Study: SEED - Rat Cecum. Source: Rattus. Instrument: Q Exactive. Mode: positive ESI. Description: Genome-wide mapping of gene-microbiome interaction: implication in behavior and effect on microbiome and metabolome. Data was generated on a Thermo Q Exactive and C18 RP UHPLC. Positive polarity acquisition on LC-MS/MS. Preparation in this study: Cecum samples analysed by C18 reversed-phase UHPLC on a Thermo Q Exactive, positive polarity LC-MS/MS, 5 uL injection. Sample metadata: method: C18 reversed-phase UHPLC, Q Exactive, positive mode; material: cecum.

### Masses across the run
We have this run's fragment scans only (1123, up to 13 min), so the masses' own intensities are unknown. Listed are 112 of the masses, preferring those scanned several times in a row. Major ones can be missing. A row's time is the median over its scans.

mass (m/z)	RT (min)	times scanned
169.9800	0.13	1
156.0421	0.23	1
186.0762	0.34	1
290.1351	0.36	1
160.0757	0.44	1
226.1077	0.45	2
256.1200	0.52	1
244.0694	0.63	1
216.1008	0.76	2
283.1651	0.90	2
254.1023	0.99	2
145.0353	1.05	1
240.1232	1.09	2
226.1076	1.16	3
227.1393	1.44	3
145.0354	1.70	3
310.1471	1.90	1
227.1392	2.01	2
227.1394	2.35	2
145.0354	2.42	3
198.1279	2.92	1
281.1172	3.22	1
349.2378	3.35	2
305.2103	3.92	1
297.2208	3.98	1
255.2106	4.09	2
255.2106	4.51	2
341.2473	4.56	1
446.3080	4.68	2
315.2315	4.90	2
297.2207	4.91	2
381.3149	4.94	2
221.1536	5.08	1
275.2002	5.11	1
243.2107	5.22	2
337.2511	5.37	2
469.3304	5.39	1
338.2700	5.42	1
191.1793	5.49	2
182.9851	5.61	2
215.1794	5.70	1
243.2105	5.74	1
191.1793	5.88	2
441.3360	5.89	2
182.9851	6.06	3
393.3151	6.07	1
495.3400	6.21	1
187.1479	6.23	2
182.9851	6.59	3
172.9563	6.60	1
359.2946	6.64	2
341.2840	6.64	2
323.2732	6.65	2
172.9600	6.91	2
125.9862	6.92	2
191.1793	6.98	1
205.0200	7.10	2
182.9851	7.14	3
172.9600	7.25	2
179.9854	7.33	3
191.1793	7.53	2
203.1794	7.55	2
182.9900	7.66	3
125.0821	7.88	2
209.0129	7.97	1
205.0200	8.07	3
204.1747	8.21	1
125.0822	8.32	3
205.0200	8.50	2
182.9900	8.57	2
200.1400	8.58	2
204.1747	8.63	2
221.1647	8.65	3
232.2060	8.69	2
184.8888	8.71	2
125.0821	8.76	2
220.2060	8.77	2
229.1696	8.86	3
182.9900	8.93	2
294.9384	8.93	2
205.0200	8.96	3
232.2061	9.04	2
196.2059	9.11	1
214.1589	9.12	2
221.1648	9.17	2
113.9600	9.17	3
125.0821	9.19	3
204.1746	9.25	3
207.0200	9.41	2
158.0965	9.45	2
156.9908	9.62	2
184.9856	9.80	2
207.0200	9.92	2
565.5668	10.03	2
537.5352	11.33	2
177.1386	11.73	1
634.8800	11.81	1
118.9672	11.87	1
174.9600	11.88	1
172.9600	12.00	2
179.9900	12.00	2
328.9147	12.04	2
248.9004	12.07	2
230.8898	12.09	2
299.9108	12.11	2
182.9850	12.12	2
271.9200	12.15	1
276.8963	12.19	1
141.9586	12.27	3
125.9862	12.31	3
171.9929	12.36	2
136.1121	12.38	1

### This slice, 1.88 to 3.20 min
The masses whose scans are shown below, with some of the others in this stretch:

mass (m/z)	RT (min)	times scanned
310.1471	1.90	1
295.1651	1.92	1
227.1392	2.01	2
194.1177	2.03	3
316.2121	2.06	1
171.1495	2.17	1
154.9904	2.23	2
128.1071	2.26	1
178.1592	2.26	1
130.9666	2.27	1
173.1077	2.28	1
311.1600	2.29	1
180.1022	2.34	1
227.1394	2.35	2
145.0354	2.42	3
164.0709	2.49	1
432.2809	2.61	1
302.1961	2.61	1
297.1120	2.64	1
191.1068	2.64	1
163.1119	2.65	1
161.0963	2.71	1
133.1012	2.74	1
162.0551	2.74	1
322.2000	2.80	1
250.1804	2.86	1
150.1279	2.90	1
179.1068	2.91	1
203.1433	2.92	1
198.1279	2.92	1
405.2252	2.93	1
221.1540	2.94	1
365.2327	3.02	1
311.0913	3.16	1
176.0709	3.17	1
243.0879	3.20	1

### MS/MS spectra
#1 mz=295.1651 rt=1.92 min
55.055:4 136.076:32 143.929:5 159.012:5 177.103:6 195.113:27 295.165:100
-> Composition C15H23N2O4+; not identified further. Confidence 0.99.
Peak formulas, by exact mass:
m/z 55.055 C4H7+
m/z 136.076 C8H10NO+
m/z 177.103 C10H13N2O+
m/z 195.113 C10H15N2O2+
m/z 295.165 C15H23N2O4+ precursor

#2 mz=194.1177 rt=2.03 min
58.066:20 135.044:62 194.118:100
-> Ion C11H16NO2+, likely [M+H]+ of C11H15NO2; structure open. Confidence 0.91.
Peak formulas, by exact mass:
m/z 58.066 C3H8N+
m/z 135.044 C8H7O2+ (loss of C3H9N)
m/z 194.118 C11H16NO2+ precursor
Candidates for C11H15NO2 [M+H]+, with the chance of each:
1,3-Benzodioxolylbutanamine, CCC(N)Cc1ccc2c(c1)OCO2 22%
3-[[ethyl(methyl)amino]methyl]benzoic acid, CCN(C)Cc1cccc(C(=O)O)c1 5%
not listed 73%

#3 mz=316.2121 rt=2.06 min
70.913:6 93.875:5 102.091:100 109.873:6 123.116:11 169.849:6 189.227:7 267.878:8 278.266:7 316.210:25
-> Ion C16H30NO5+, likely [M+H]+ of C16H29NO5; structure open. A better scan would help confirm this. Confidence 0.83.
Peak formulas, by exact mass:
m/z 102.091 C5H12NO+
m/z 123.116 C9H15+
m/z 316.210 C16H30NO5+ precursor

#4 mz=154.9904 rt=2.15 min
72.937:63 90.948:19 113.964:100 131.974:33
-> Reads as inorganic or metal-containing ion. Confidence 0.80.

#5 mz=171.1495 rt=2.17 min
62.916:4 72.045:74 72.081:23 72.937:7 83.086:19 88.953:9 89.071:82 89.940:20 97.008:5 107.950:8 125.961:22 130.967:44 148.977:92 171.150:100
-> Ion formula probably C9H19N2O+. Confidence 0.86.
Peak formulas, by exact mass:
m/z 72.045 C3H6NO+ (loss of C6H13N)
m/z 72.081 C4H10N+ (loss of C5H9NO)
m/z 83.086 C6H11+ (loss of C3H8N2O)
m/z 89.071 C3H9N2O+ (loss of C6H10)
m/z 171.150 C9H19N2O+ precursor

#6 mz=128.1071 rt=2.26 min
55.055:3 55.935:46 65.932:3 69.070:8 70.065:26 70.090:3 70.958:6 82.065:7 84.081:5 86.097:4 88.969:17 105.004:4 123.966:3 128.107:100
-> Ion formula probably C7H14NO+.

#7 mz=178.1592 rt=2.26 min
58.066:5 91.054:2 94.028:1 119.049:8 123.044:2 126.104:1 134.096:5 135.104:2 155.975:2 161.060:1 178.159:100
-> Ion formula probably C12H20N+. A better scan would help confirm this.

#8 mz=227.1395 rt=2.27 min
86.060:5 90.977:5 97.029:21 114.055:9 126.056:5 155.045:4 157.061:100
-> Tentatively pentobarbital, CCCC(C)C1(CC)C(=O)NC(=O)NC1=O (C11H18N2O3, [M+H]+). Confidence 0.61.
Peak formulas, by exact mass:
m/z 86.060 C4H8NO+
m/z 97.029 C5H5O2+
m/z 114.055 C5H8NO2+
m/z 126.056 C6H8NO2+
m/z 155.045 C6H7N2O3+ (loss of C5H12)
m/z 157.061 C6H9N2O3+ (loss of C5H10)
Candidates for C11H18N2O3 [M+H]+, with the chance of each:
pentobarbital, CCCC(C)C1(CC)C(=O)NC(=O)NC1=O 61%
Amobarbital, CCC1(CCC(C)C)C(=O)N=C(O)NC1=O 14%
5-ethyl-5-pentan-3-yl-1,3-diazinane-2,4,6-trione, CCC(CC)C1(CC)C(=O)NC(=O)NC1=O 8%
not listed 17%

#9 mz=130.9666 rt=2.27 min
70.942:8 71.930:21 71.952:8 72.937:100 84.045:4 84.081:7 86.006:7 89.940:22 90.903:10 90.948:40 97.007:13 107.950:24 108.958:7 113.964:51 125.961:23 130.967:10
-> Reads as inorganic or metal-containing ion. Confidence 0.80.

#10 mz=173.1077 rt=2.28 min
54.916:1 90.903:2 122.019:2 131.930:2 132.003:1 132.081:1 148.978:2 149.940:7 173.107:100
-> Reads as inorganic or metal-containing ion. Confidence 0.80.

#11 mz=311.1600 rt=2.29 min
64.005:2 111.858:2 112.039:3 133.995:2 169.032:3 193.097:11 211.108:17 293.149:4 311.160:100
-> Ion formula probably C15H23N2O5+. Confidence 0.59.
Peak formulas, by exact mass:
m/z 64.005 C3N2+•
m/z 112.039 C5H6NO2+
m/z 193.097 C10H13N2O2+
m/z 211.108 C10H15N2O3+
m/z 293.149 C15H21N2O4+ (loss of H2O)
m/z 311.160 C15H23N2O5+ precursor

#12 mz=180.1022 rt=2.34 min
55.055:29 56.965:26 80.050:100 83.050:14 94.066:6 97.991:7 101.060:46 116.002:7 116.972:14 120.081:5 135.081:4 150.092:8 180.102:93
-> Composition C10H14NO2+; not identified further. Confidence 1.00.
Peak formulas, by exact mass:
m/z 55.055 C4H7+
m/z 80.050 C5H6N+
m/z 83.050 C5H7O+ (loss of C5H7NO)
m/z 94.066 C6H8N+ (loss of C4H6O2)
m/z 101.060 C5H9O2+ (loss of C5H5N)
m/z 120.081 C8H10N+ (loss of C2H4O2)
m/z 135.081 C9H11O+ (loss of CH3NO)
m/z 150.092 C9H12NO+ (loss of CH2O)
m/z 180.102 C10H14NO2+ precursor
Candidates for C10H14NO2 [M]+, with the chance of each:
carboxybutylpyridinium, O=C(O)CCCC[n+]1ccccc1 29%
not listed 71%

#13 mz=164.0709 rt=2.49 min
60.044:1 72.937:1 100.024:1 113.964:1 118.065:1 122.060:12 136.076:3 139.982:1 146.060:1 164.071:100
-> Ion C9H10NO2+, likely [M+H]+ of C9H9NO2; structure open. Confidence 0.79.
Peak formulas, by exact mass:
m/z 60.044 C2H6NO+
m/z 118.065 C8H8N+ (loss of CH2O2)
m/z 122.060 C7H8NO+ (loss of C2H2O)
m/z 136.076 C8H10NO+ (loss of CO)
m/z 146.060 C9H8NO+ (loss of H2O)
m/z 164.071 C9H10NO2+ precursor
Candidates for C9H9NO2 [M+H]+, with the chance of each:
7-Hydroxy-3,4-dihydrocarbostyril, O=C1CCc2ccc(O)cc2N1 6%
O=C1CCc2cc(O)ccc2N1 3%
O=C1CCc2cccc(O)c2N1 3%
not listed 88%

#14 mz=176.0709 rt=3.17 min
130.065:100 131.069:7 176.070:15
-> Ion C10H10NO2+, likely [M+H]+ of C10H9NO2; structure open. Confidence 0.99.
Peak formulas, by exact mass:
m/z 130.065 C9H8N+ (loss of CH2O2)
m/z 176.070 C10H10NO2+ precursor
Candidates for C10H9NO2 [M+H]+, with the chance of each:
Indole-3-acetic acid, O=C(O)Cc1c[nH]c2ccccc12 29%
not listed 71%

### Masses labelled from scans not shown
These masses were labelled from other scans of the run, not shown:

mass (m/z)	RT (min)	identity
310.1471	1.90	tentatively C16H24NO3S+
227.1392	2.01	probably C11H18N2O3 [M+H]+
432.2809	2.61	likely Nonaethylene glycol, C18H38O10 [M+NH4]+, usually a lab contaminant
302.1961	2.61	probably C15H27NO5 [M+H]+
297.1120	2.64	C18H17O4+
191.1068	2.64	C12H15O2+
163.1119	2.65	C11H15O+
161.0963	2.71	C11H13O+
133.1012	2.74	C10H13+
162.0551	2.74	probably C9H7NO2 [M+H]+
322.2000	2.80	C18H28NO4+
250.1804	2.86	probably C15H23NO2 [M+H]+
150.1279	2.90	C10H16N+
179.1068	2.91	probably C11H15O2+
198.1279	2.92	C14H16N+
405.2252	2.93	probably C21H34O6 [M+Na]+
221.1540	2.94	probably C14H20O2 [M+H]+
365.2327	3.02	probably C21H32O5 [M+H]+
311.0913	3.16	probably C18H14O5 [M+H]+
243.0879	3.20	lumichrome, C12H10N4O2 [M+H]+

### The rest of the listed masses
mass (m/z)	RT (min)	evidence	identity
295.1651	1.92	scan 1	C15H23N2O4+
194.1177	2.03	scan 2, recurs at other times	probably C11H15NO2 [M+H]+ (perhaps background, or a peak's tail)
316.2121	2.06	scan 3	probably C16H29NO5 [M+H]+
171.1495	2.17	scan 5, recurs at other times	tentatively C9H19N2O+ (perhaps background, or a peak's tail)
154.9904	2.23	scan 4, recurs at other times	probably an inorganic or metal-containing ion (perhaps background, or a peak's tail)
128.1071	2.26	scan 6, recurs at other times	tentatively C7H14NO+ (perhaps background, or a peak's tail)
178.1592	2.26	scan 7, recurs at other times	tentatively C12H20N+ (perhaps background, or a peak's tail)
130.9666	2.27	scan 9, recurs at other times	probably an inorganic or metal-containing ion (perhaps background, or a peak's tail)
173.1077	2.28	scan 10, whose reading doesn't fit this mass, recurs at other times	unknown (perhaps background, or a peak's tail)
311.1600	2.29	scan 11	tentatively C15H23N2O5+
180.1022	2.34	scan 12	C10H14NO2+
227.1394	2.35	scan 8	tentatively pentobarbital, C11H18N2O3 [M+H]+
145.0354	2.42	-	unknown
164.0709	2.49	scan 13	probably C9H9NO2 [M+H]+
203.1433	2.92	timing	probably [M+H-H2O]+ of the molecule that gives 221.1540 (C14H20O2)
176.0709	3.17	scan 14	probably C10H9NO2 [M+H]+

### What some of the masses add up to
- At 2.94 min, 2 masses probably come from one molecule, C14H20O2: 221.1540 [M+H]+ and 203.1433 [M+H-H2O]+.